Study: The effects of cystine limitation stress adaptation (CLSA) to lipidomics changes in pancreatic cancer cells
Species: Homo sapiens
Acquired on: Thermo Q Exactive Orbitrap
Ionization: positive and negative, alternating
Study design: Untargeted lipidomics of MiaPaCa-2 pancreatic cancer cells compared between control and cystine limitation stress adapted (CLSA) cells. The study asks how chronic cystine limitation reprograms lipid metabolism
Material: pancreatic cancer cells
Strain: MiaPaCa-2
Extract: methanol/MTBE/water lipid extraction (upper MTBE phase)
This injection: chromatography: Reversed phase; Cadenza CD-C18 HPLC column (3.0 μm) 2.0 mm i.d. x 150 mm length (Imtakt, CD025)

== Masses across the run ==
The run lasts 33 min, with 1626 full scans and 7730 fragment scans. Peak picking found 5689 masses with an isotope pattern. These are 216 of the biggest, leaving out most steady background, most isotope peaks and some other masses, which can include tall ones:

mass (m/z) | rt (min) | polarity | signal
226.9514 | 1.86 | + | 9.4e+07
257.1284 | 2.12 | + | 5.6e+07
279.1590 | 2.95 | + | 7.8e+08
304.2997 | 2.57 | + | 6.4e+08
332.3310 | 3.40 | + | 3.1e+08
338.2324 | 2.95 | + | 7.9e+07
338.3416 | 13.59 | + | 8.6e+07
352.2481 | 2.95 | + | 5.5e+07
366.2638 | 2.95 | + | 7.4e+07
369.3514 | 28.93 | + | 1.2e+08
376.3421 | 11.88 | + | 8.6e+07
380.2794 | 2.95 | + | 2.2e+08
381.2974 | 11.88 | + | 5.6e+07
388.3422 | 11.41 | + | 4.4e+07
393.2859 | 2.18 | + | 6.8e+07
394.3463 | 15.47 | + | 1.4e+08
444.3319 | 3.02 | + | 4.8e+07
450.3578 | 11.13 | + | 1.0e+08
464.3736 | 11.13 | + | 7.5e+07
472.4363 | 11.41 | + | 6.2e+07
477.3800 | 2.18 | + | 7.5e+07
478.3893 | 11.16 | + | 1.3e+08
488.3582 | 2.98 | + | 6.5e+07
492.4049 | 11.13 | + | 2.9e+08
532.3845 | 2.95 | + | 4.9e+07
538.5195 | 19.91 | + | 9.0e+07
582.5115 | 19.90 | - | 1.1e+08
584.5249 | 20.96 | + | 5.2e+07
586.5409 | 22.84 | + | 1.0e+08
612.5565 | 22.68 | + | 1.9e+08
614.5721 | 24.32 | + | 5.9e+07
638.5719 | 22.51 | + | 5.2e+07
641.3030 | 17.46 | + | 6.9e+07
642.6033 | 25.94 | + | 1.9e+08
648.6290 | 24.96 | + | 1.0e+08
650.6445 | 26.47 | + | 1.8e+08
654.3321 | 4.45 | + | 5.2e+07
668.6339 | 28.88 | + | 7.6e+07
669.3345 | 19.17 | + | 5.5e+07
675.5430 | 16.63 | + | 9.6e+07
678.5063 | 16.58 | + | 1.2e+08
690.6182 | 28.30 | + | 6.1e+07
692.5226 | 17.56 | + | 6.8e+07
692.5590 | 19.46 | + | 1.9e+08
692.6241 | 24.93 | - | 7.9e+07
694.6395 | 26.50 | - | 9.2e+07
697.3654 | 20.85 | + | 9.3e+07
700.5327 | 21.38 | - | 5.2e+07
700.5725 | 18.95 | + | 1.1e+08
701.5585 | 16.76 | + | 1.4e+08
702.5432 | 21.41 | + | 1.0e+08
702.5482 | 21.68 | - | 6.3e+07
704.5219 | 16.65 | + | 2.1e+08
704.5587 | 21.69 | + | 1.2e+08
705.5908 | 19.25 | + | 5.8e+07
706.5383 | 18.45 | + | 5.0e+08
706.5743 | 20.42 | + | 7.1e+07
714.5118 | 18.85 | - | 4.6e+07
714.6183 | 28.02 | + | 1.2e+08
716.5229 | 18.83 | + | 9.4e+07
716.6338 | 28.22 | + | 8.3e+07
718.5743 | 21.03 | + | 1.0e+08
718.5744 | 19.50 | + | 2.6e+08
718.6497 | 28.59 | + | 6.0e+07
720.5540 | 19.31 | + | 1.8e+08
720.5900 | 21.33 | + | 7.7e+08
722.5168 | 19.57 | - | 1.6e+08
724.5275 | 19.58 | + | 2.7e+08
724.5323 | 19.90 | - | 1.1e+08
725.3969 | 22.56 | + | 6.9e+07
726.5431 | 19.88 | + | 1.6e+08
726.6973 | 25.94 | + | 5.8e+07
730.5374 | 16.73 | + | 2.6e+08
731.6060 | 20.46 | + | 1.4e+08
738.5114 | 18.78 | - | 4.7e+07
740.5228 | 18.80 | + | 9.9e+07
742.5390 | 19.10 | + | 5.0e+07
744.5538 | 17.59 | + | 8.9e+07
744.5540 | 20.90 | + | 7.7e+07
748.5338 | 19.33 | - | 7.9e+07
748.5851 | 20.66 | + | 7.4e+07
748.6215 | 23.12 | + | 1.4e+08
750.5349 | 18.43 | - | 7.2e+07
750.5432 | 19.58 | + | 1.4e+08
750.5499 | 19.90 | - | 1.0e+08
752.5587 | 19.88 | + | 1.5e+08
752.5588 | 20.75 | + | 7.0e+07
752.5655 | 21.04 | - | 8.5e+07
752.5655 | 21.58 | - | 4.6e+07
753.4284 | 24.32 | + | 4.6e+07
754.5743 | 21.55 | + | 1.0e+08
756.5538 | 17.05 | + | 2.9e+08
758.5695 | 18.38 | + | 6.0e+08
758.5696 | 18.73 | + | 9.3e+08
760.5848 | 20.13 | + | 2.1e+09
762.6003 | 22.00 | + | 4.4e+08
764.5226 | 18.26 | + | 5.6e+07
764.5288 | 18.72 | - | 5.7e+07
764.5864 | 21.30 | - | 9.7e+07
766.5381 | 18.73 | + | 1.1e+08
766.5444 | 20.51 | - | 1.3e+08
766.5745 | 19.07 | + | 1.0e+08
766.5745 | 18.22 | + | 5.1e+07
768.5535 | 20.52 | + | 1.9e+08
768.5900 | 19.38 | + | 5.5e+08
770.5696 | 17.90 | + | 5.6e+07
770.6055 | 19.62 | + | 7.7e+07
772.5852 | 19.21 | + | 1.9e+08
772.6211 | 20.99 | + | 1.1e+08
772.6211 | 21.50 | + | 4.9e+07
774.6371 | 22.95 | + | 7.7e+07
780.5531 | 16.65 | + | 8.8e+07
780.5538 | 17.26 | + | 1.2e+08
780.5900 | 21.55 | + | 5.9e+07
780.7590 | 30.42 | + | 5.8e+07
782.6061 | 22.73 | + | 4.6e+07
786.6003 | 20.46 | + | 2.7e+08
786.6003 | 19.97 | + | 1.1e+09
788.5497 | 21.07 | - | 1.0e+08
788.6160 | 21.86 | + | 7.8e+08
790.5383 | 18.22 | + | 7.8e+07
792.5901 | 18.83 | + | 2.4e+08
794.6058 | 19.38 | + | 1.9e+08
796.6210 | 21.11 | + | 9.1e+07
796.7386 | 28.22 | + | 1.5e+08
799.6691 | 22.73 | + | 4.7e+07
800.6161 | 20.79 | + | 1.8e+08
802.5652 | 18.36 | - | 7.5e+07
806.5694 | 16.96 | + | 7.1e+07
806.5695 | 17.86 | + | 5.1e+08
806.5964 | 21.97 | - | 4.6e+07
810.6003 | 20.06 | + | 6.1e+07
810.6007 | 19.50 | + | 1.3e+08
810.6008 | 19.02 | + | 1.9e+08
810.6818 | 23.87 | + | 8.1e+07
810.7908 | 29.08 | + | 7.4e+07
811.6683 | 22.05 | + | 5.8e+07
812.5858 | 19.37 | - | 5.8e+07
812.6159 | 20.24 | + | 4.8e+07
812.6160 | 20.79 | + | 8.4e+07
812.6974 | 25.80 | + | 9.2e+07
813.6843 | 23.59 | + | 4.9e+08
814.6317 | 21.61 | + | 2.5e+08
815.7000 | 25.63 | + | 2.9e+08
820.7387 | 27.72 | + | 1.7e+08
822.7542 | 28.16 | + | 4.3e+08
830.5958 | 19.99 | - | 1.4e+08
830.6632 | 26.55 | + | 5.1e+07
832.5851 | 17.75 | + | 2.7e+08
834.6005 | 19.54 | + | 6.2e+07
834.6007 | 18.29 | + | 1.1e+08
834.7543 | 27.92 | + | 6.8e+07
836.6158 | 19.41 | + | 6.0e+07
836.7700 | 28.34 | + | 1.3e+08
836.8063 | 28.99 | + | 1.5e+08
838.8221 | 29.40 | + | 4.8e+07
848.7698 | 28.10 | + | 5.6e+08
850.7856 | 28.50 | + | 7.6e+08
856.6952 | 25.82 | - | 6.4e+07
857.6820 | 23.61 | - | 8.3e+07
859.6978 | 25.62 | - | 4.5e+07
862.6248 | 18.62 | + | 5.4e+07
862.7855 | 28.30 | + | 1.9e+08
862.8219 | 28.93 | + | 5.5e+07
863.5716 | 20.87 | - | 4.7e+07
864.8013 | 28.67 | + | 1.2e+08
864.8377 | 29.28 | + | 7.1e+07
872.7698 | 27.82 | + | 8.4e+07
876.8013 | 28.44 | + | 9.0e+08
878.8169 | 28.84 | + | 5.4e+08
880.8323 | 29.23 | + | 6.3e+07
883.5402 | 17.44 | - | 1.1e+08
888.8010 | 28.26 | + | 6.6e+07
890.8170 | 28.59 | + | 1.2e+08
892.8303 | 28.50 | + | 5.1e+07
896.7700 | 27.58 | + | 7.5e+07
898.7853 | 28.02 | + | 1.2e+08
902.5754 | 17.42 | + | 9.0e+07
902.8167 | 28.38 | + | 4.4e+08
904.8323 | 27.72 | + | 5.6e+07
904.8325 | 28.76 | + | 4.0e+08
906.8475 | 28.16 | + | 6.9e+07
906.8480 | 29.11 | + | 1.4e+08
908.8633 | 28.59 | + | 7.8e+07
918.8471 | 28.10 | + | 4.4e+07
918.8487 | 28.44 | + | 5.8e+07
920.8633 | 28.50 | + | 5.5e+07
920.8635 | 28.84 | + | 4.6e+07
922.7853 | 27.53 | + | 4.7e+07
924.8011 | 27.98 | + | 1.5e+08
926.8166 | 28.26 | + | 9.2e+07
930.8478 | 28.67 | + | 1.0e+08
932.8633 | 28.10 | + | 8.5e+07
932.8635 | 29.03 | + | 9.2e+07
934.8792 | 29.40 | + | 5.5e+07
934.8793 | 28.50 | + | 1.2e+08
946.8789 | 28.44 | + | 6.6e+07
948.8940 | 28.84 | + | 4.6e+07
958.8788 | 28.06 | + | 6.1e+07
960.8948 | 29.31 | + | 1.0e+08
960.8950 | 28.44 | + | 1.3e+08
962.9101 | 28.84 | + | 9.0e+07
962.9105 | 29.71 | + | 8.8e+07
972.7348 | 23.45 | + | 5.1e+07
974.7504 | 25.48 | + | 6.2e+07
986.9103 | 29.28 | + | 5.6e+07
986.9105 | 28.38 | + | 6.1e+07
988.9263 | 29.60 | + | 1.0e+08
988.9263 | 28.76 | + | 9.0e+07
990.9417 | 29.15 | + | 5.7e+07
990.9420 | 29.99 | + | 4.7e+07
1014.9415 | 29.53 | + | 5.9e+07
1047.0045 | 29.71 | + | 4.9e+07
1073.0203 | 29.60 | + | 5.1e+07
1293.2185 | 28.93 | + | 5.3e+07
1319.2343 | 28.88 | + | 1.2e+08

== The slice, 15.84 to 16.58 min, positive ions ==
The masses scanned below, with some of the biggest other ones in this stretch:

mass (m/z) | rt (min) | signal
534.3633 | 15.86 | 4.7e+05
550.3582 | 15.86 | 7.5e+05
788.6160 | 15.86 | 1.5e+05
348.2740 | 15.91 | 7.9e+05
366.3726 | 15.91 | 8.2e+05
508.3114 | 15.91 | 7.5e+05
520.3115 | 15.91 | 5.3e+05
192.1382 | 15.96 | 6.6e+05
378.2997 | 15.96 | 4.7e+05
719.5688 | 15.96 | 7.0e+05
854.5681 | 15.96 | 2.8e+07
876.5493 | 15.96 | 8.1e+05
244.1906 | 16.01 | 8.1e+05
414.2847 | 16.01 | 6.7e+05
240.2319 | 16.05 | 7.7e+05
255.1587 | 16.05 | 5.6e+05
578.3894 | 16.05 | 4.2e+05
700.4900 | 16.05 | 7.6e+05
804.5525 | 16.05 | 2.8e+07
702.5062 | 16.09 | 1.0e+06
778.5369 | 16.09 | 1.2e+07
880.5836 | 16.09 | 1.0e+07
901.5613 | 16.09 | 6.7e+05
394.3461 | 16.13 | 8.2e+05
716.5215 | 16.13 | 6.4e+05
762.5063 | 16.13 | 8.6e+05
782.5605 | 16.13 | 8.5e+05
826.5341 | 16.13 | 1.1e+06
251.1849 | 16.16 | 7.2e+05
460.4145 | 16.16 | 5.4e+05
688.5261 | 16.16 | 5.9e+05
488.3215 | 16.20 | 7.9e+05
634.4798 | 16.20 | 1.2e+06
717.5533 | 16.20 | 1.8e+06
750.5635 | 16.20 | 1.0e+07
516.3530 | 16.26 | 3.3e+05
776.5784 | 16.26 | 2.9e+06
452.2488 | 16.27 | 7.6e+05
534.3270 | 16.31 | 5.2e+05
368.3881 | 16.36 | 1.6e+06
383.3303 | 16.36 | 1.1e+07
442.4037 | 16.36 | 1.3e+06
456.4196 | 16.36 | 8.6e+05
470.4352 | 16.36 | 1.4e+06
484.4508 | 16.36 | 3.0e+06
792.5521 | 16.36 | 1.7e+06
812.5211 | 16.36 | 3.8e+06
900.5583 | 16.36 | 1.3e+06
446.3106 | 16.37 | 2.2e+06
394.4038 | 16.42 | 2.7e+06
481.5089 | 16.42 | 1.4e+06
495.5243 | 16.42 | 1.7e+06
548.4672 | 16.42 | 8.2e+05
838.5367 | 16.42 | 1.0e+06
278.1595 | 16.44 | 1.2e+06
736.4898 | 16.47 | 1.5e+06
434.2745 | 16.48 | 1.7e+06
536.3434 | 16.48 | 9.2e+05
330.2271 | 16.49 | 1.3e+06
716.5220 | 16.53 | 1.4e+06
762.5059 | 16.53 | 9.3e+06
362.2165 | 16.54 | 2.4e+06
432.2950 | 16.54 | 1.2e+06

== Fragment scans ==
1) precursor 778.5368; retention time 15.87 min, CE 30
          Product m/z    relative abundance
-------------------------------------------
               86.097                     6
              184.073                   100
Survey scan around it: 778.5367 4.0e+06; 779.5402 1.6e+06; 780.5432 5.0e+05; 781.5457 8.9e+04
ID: Ion C44H77NO8P+, likely [M+H]+ of C44H76NO8P; structure open. Estimated probability 0.97.
Assigned peaks:
- 184.073 C5H15NO4P+
- 86.097 C5H12N+

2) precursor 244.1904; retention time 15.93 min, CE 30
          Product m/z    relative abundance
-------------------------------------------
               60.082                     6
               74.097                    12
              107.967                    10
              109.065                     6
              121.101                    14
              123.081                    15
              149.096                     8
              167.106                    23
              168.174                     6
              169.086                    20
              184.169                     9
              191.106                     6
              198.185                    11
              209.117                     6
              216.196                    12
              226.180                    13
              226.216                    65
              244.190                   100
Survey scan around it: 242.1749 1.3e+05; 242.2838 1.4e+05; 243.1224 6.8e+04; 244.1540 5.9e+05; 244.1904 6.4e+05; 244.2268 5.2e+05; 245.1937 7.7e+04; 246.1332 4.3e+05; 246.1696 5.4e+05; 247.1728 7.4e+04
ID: Best ion formula, uncertain: C13H26NO3+. Estimated probability 0.65. The spectrum may be mixed.
Assigned peaks:
- 244.190 precursor
- 226.180 C13H24NO2+ (loss of H2O)
- 216.196 C12H26NO2+ (loss of CO)
- 198.185 C12H24NO+ (loss of CH2O2)
- 184.169 C11H22NO+ (loss of C2H4O2)
- 168.174 C11H22N+ (loss of C2H4O3)
- 167.106 C10H15O2+
- 149.096 C10H13O+
- 123.081 C8H11O+
- 121.101 C9H13+
- 109.065 C7H9O+
- 74.097 C4H12N+ (loss of C9H14O3)
- 60.082 C3H10N+ (loss of C10H16O3)

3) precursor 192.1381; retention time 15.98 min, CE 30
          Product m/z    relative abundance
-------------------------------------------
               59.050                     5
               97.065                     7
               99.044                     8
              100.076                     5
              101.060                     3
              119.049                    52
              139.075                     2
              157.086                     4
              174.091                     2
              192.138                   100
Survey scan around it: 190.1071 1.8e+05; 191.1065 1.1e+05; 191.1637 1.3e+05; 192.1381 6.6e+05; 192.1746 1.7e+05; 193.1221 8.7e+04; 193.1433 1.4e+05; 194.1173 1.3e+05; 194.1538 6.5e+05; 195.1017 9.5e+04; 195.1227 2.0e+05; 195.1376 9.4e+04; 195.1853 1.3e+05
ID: Ion formula C12H18NO+; adduct and structure open. Estimated probability 1.00.
Assigned peaks:
- 192.138 precursor
- 119.049 C8H7O+ (loss of C4H11N)
- 100.076 C5H10NO+ (loss of C7H8)
- 97.065 C6H9O+ (loss of C6H9N)
- 59.050 C3H7O+ (loss of C9H11N)

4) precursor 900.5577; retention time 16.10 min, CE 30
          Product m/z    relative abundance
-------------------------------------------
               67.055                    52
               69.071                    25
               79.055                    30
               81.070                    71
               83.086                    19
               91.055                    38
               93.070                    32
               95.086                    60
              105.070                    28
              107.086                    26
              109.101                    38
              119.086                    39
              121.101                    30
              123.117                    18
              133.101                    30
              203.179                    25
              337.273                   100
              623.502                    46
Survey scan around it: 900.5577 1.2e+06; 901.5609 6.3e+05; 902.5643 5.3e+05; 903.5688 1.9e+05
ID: Level 3: PI 38:6 | C47H79O13P | [M+NH4]+. Sum composition; the individual chains are not resolved.
Assigned peaks:
- 337.273 C21H37O3+
- 203.179 C15H23+
- 133.101 C10H13+
- 123.117 C9H15+
- 121.101 C9H13+
- 119.086 C9H11+
- 109.101 C8H13+
- 107.086 C8H11+
- 105.070 C8H9+
- 95.086 C7H11+
- 93.070 C7H9+
- 91.055 C7H7+
- 83.086 C6H11+
- 81.070 C6H9+
- 79.055 C6H7+
- 69.071 C5H9+
- 67.055 C5H7+

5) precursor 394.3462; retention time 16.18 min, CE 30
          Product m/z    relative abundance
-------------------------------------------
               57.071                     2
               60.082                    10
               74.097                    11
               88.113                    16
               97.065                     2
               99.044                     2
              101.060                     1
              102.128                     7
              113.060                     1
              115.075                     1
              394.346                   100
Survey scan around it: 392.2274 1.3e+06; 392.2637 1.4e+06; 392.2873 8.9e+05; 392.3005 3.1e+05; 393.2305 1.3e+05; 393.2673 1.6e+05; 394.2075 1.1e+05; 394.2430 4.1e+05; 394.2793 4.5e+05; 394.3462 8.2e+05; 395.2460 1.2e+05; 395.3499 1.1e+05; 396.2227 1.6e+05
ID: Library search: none. Ranked ion formulas (unconfirmed): C28H44N+ 0.79. If C28H44N+: fragments: 102.128 C6H16N+, 88.113 C5H14N+, 74.097 C4H12N+, 60.082 C3H10N+, 57.071 C4H9+. The spectrum may be mixed.

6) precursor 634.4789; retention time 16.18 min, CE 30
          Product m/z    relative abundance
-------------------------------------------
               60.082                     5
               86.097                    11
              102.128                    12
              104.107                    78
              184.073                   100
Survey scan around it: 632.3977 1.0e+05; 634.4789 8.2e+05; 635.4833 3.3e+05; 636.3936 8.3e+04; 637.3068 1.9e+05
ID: Ion C34H69NO7P+, likely [M+H]+ of C34H68NO7P; structure open. Estimated probability 0.99. Likely class: Glycerophospholipids.
Assigned peaks:
- 184.073 C5H15NO4P+
- 104.107 C5H14NO+
- 102.128 C6H16N+
- 86.097 C5H12N+
- 60.082 C3H10N+

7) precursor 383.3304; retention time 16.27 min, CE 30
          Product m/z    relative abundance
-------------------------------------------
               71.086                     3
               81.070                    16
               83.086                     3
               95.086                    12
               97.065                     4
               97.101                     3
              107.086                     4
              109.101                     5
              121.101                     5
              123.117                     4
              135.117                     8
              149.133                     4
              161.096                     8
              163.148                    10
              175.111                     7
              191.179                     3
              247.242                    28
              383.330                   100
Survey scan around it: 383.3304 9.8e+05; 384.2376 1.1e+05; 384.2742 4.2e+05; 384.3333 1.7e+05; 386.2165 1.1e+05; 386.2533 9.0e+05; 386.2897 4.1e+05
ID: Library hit: Cholest-4,6-Dien-3-One; C27H42O; [M+H]+; C(CC(C)C)CC(C)C1CCC2C3C=CC4=CC(=O)CCC4(C)C3CCC12C. Ambiguous: CC(C)CCCC(C)C1CCC2C3=CC=C4CC(=O)CCC4(C)C3CCC21C fits too.
Assigned peaks:
- 383.330 precursor
- 247.242 C18H31+ (loss of C9H12O)
- 191.179 C14H23+ (loss of C13H20O)
- 175.111 C12H15O+
- 163.148 C12H19+
- 161.096 C11H13O+
- 149.133 C11H17+
- 135.117 C10H15+
- 123.117 C9H15+
- 121.101 C9H13+
- 109.101 C8H13+
- 107.086 C8H11+
- 97.065 C6H9O+
- 95.086 C7H11+
- 83.086 C6H11+
- 81.070 C6H9+

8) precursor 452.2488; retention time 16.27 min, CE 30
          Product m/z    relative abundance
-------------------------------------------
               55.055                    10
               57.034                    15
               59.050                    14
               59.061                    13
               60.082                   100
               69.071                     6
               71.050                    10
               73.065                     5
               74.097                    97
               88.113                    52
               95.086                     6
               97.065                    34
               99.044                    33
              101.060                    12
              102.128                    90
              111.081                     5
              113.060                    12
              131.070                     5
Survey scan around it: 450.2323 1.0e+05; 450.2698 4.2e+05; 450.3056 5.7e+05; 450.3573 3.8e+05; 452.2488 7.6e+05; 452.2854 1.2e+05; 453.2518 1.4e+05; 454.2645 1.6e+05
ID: Formula only (level 4): ion C20H38NO10+; adduct uncertain.
Assigned peaks:
- 131.070 C6H11O3+
- 113.060 C6H9O2+
- 111.081 C7H11O+
- 101.060 C5H9O2+
- 99.044 C5H7O2+
- 97.065 C6H9O+
- 95.086 C7H11+
- 73.065 C4H9O+
- 71.050 C4H7O+
- 69.071 C5H9+
- 59.050 C3H7O+
- 57.034 C3H5O+
- 55.055 C4H7+

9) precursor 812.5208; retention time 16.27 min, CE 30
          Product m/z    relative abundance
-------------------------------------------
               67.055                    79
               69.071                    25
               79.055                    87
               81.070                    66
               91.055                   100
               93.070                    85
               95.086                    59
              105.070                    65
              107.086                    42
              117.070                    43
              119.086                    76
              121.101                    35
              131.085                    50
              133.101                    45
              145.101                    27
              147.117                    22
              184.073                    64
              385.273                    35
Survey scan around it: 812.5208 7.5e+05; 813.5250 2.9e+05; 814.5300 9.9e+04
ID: Ion formula C47H75NO8P+; adduct and structure open. Estimated probability 1.00.
Assigned peaks:
- 184.073 C5H15NO4P+
- 147.117 C11H15+
- 145.101 C11H13+
- 133.101 C10H13+
- 131.085 C10H11+
- 121.101 C9H13+
- 119.086 C9H11+
- 117.070 C9H9+
- 107.086 C8H11+
- 105.070 C8H9+
- 95.086 C7H11+
- 93.070 C7H9+
- 91.055 C7H7+
- 81.070 C6H9+
- 79.055 C6H7+
- 69.071 C5H9+
- 67.055 C5H7+

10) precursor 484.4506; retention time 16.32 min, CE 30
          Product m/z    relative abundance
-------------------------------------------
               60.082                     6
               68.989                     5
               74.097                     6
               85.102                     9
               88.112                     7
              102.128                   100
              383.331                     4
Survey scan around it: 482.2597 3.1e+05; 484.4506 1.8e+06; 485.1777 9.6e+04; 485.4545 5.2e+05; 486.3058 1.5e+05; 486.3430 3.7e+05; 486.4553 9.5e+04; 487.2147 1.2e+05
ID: Ion C33H58NO+; neutral C33H57NO, RDBE 6; structure open.
Assigned peaks:
- 383.331 C27H43O+ (loss of C6H15N)
- 102.128 C6H16N+
- 88.112 C5H14N+
- 85.102 C6H13+
- 74.097 C4H12N+
- 60.082 C3H10N+

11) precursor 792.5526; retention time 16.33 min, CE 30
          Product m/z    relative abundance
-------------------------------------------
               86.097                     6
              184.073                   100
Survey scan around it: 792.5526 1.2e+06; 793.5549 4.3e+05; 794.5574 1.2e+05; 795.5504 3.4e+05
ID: Ion formula C45H79NO8P+; adduct and structure open. Estimated probability 0.99.
Assigned peaks:
- 184.073 C5H15NO4P+
- 86.097 C5H12N+

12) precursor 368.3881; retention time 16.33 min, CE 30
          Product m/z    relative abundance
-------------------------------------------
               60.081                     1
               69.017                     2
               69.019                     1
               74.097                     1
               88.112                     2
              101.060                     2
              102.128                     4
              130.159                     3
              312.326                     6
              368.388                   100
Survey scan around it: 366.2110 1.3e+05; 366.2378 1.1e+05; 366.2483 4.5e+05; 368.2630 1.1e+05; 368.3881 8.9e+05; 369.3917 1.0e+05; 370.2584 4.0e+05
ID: Ion formula C24H50NO+; adduct and structure open. Estimated probability 0.97.
Chance of each structure for C24H49NO [M+H]+:
- 16% N,N-dibutylhexadecanamide, CCCCCCCCCCCCCCCC(=O)N(CCCC)CCCC
- 84% something else
Assigned peaks:
- 368.388 precursor
- 312.326 C20H42NO+ (loss of C4H8)
- 130.159 C8H20N+
- 102.128 C6H16N+
- 88.112 C5H14N+
- 74.097 C4H12N+
- 60.081 C3H10N+

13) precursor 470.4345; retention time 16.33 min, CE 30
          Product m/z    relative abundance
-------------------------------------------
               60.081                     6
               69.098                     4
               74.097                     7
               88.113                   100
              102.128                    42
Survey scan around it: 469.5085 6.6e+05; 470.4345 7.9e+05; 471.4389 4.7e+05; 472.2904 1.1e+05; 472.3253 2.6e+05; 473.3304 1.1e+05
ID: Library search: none. Ranked ion formulas (unconfirmed): C32H56NO+ 0.78. Top candidate: [M+H]+ of C32H55NO. If C32H56NO+: fragments: 102.128 C6H16N+, 88.113 C5H14N+, 74.097 C4H12N+, 60.081 C3H10N+.

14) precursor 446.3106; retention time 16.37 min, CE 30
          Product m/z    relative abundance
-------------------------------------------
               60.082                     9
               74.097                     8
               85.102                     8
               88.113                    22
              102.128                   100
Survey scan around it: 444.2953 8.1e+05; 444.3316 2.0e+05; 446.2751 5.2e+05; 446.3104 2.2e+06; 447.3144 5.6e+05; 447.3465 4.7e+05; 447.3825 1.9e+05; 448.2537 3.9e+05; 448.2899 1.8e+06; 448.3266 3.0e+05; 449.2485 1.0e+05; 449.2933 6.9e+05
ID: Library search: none. Ranked ion formulas (unconfirmed): C23H44NO7+ 0.88. If C23H44NO7+: fragments: 102.128 C6H16N+, 88.113 C5H14N+, 85.102 C6H13+, 74.097 C4H12N+, 60.082 C3H10N+.

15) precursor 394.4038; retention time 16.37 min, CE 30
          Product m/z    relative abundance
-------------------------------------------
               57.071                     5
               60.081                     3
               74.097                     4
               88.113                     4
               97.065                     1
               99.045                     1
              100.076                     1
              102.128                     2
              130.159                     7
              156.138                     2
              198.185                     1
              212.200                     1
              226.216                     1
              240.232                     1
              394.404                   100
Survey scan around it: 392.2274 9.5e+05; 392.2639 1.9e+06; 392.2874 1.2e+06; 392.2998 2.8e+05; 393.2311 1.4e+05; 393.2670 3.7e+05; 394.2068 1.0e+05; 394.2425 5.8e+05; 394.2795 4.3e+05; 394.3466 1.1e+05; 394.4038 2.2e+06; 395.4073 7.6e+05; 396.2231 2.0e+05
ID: Ion formula C26H52NO+; adduct and structure open. Estimated probability 0.98.
Assigned peaks:
- 394.404 precursor
- 240.232 C15H30NO+ (loss of C11H22)
- 226.216 C14H28NO+ (loss of C12H24)
- 212.200 C13H26NO+ (loss of C13H26)
- 198.185 C12H24NO+ (loss of C14H28)
- 156.138 C9H18NO+
- 130.159 C8H20N+
- 102.128 C6H16N+
- 100.076 C5H10NO+
- 97.065 C6H9O+
- 88.113 C5H14N+
- 74.097 C4H12N+
- 60.081 C3H10N+
- 57.071 C4H9+

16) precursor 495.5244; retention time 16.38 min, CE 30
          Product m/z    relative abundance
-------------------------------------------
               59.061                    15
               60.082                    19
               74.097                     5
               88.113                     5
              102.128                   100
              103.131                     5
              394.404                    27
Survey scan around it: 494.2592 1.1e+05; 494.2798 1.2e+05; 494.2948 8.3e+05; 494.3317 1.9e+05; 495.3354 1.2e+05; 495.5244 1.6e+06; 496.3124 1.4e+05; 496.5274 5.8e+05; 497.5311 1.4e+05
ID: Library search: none. Ranked ion formulas (unconfirmed): C32H67N2O+ 0.83. Top candidate: [M+H]+ of C32H66N2O. If C32H67N2O+: peaks explained: 394.404 C26H52NO+, 102.128 C6H16N+, 88.113 C5H14N+, 74.097 C4H12N+, 60.082 C3H10N+, 59.061 C2H7N2+.

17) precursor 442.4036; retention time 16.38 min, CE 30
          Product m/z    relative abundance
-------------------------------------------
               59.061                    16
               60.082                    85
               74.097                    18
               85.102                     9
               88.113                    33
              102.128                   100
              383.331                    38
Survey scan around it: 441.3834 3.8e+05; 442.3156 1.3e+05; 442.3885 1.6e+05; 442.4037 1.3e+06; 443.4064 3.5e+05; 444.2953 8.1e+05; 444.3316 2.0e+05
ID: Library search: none. Ranked ion formulas (unconfirmed): C30H52NO+ 0.89. Top candidate: [M+H]+ of C30H51NO. If C30H52NO+: assigned product ions: 383.331 C27H43O+, 102.128 C6H16N+, 88.113 C5H14N+, 85.102 C6H13+, 74.097 C4H12N+, 60.082 C3H10N+. Losses from the precursor: C3H9N to 383.331.

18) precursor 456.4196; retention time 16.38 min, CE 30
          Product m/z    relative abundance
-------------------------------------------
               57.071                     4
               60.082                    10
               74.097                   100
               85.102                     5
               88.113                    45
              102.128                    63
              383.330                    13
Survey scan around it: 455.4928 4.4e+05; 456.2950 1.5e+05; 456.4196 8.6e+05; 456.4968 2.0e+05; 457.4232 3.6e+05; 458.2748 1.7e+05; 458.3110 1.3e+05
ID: Formula only (level 4): C31H53NO, [M+H]+.
Assigned peaks:
- 383.330 C27H43O+ (loss of C4H11N)
- 102.128 C6H16N+
- 88.113 C5H14N+
- 85.102 C6H13+
- 74.097 C4H12N+
- 60.082 C3H10N+
- 57.071 C4H9+

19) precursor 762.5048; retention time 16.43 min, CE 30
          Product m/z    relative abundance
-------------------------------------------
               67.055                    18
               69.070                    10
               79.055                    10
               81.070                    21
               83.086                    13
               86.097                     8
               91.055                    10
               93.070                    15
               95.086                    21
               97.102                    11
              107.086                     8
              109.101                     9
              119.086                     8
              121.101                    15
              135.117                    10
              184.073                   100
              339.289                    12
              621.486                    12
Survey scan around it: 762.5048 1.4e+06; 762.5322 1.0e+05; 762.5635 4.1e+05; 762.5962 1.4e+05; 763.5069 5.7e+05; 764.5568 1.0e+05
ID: Ion formula C43H73NO8P+; adduct and structure open. Estimated probability 0.99.
Assigned peaks:
- 339.289 C21H39O3+
- 184.073 C5H15NO4P+
- 135.117 C10H15+
- 121.101 C9H13+
- 119.086 C9H11+
- 109.101 C8H13+
- 107.086 C8H11+
- 97.102 C7H13+
- 95.086 C7H11+
- 93.070 C7H9+
- 91.055 C7H7+
- 86.097 C5H12N+
- 83.086 C6H11+
- 81.070 C6H9+
- 79.055 C6H7+
- 69.070 C5H9+
- 67.055 C5H7+

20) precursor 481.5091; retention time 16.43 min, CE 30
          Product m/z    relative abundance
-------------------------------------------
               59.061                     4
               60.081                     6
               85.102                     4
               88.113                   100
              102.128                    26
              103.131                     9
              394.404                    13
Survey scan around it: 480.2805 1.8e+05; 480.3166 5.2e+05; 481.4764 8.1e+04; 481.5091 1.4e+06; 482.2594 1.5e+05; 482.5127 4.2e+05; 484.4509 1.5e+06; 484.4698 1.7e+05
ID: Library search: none. Ranked ion formulas (unconfirmed): C31H65N2O+ 0.69. Top candidate: [M+H]+ of C31H64N2O. If C31H65N2O+: assigned product ions: 394.404 C26H52NO+, 102.128 C6H16N+, 88.113 C5H14N+, 85.102 C6H13+, 60.081 C3H10N+, 59.061 C2H7N2+.

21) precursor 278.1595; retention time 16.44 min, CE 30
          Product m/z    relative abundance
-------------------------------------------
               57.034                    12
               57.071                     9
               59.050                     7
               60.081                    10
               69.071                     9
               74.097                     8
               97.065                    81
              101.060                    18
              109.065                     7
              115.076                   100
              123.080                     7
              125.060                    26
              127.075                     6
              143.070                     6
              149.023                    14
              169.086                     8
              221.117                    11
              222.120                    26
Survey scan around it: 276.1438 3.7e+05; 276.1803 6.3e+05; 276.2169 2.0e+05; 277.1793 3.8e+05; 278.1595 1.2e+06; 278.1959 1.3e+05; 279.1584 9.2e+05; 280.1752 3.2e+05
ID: Ion C12H24NO6+, likely [M+NH4]+ of C12H20O6; structure open. Estimated probability 0.80.
Assigned peaks:
- 169.086 C9H13O3+
- 149.023 C8H5O3+
- 143.070 C7H11O3+ (loss of C5H13NO3)
- 127.075 C7H11O2+ (loss of C5H13NO4)
- 125.060 C7H9O2+
- 123.080 C8H11O+
- 115.076 C6H11O2+ (loss of C6H13NO4)
- 109.065 C7H9O+
- 101.060 C5H9O2+ (loss of C7H15NO4)
- 97.065 C6H9O+ (loss of C6H15NO5)
- 69.071 C5H9+
- 59.050 C3H7O+
- 57.071 C4H9+
- 57.034 C3H5O+

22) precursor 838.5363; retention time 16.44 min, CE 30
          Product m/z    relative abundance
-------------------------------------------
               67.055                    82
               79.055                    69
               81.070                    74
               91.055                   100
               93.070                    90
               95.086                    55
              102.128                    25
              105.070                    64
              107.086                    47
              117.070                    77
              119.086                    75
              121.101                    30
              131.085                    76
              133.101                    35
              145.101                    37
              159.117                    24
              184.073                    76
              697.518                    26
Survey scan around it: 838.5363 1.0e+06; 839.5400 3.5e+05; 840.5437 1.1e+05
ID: Ion formula C49H77NO8P+; adduct and structure open. Estimated probability 0.92.
Assigned peaks:
- 184.073 C5H15NO4P+
- 159.117 C12H15+
- 145.101 C11H13+
- 133.101 C10H13+
- 131.085 C10H11+
- 121.101 C9H13+
- 119.086 C9H11+
- 117.070 C9H9+
- 107.086 C8H11+
- 105.070 C8H9+
- 102.128 C6H16N+
- 95.086 C7H11+
- 93.070 C7H9+
- 91.055 C7H7+
- 81.070 C6H9+
- 79.055 C6H7+
- 67.055 C5H7+

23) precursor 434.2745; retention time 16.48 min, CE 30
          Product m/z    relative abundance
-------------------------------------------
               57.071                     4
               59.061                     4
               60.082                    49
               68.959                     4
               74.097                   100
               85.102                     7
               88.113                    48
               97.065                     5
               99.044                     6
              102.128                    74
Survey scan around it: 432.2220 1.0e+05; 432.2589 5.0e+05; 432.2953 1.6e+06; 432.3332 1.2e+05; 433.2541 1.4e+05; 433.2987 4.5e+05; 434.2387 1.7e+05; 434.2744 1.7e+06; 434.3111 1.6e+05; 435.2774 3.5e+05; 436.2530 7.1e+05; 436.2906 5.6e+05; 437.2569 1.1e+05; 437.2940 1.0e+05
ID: Best ion formula, uncertain: C21H40NO8+. This spectrum alone may not be enough to confirm it. Estimated probability 0.54.
Assigned peaks:
- 99.044 C5H7O2+
- 97.065 C6H9O+
- 85.102 C6H13+
- 57.071 C4H9+

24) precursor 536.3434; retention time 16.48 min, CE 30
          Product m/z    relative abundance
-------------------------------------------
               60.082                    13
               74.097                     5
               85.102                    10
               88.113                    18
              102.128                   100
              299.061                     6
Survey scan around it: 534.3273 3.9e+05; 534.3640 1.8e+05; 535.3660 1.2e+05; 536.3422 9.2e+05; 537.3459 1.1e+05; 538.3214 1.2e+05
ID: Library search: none. Ranked ion formulas (unconfirmed): C26H50NO10+ 0.86. Low-mass fragments fit 102.128 C6H16N+, 88.113 C5H14N+, 85.102 C6H13+, 74.097 C4H12N+, 60.082 C3H10N+.

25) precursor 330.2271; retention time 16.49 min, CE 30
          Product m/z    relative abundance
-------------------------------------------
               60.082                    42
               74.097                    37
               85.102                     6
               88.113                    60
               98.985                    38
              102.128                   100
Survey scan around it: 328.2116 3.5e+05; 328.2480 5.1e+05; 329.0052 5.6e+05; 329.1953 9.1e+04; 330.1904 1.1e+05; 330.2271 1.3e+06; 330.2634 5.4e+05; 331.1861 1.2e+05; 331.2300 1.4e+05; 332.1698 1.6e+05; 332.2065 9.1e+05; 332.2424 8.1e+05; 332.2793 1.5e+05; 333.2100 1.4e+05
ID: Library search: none. Ranked ion formulas (unconfirmed): C17H32NO5+ 0.72. Top candidate: [M+H]+ of C17H31NO5. If C17H32NO5+: fragment formulas: 102.128 C6H16N+, 88.113 C5H14N+, 85.102 C6H13+, 74.097 C4H12N+, 60.082 C3H10N+.

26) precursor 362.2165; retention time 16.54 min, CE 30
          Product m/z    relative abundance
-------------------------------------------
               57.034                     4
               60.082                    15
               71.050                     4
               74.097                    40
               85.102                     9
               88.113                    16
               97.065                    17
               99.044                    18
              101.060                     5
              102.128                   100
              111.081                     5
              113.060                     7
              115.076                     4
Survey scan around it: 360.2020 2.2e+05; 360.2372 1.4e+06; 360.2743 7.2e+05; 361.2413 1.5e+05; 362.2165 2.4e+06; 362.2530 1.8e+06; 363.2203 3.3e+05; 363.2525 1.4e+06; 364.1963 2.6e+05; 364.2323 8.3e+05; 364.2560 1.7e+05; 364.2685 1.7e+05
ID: Best ion formula, uncertain: C17H32NO7+. Estimated probability 0.88.
Assigned peaks:
- 115.076 C6H11O2+
- 113.060 C6H9O2+
- 111.081 C7H11O+
- 101.060 C5H9O2+
- 99.044 C5H7O2+
- 97.065 C6H9O+
- 85.102 C6H13+
- 71.050 C4H7O+
- 57.034 C3H5O+

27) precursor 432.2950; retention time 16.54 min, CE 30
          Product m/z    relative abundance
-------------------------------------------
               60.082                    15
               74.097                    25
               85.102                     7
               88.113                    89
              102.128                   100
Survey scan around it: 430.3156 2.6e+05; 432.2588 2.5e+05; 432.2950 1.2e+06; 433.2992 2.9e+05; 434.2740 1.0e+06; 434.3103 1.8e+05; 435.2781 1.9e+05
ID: Best ion formula, uncertain: C22H42NO7+. Estimated probability 0.50.
Assigned peaks:
- 85.102 C6H13+

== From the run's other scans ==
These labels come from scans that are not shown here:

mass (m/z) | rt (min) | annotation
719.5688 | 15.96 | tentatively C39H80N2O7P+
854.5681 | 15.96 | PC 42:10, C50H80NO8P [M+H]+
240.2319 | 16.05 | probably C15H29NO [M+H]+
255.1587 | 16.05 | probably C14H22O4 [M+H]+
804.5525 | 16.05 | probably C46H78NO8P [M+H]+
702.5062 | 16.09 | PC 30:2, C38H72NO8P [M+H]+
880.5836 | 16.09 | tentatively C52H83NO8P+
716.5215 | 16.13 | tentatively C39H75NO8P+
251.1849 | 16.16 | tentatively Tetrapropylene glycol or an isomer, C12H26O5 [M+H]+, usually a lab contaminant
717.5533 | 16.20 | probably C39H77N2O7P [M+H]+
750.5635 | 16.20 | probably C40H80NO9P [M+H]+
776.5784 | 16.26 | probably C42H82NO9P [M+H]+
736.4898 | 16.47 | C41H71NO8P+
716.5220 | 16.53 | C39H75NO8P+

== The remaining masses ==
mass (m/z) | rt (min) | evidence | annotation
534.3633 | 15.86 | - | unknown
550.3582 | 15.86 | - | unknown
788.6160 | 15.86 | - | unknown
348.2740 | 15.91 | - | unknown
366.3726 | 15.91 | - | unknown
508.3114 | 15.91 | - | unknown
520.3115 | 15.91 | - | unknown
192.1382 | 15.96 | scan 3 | C12H18NO+
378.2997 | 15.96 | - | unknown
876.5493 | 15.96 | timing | probably [M+Na]+ of the molecule that gives 854.5681 (PC 42:10)
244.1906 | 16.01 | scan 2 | tentatively C13H26NO3+ (the spectrum may be mixed)
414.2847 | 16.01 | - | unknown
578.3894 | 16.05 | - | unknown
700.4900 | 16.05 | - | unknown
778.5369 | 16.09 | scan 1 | probably C44H76NO8P [M+H]+
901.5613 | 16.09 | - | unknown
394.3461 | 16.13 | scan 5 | unknown
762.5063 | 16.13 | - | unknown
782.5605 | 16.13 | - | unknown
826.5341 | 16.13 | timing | probably [M+Na]+ of the molecule that gives 804.5525 (C46H78NO8P)
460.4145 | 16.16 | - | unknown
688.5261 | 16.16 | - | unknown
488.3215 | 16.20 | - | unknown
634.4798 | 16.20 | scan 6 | probably C34H68NO7P [M+H]+
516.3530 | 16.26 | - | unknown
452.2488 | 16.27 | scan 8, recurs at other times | C20H38NO10+ (perhaps background, or a peak's tail)
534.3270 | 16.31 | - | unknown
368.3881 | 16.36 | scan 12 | C24H50NO+
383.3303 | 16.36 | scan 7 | putatively Cholest-4,6-Dien-3-One or an isomer, C27H42O [M+H]+
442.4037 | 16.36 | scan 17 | unknown
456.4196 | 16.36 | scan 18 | probably C31H53NO [M+H]+
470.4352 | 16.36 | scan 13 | unknown
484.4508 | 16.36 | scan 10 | C33H58NO+
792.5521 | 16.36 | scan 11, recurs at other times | C45H79NO8P+ (perhaps background, or a peak's tail)
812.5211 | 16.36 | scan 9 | C47H75NO8P+
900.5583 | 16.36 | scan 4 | PI 38:6, C47H79O13P [M+NH4]+
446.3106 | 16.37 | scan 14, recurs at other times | unknown (perhaps background, or a peak's tail)
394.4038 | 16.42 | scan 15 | C26H52NO+
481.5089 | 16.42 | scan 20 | unknown
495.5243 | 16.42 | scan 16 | unknown
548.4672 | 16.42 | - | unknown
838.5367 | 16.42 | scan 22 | C49H77NO8P+
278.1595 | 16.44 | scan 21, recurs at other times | probably C12H20O6 [M+NH4]+ (perhaps background, or a peak's tail)
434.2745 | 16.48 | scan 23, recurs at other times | tentatively C21H40NO8+ (perhaps background, or a peak's tail)
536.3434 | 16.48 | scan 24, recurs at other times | unknown (perhaps background, or a peak's tail)
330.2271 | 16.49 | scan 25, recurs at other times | unknown (perhaps background, or a peak's tail)
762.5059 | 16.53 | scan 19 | C43H73NO8P+
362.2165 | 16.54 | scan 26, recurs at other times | tentatively C17H32NO7+ (perhaps background, or a peak's tail)
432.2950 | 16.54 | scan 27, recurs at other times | tentatively C22H42NO7+ (perhaps background, or a peak's tail)

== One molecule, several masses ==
- At 15.96 min, 2 masses probably come from one molecule, PC 42:10 (C50H80NO8P): 854.5681 [M+H]+ and 876.5493 [M+Na]+.
- At 16.05 min, 2 masses probably come from one molecule, C46H78NO8P: 804.5525 [M+H]+ and 826.5341 [M+Na]+.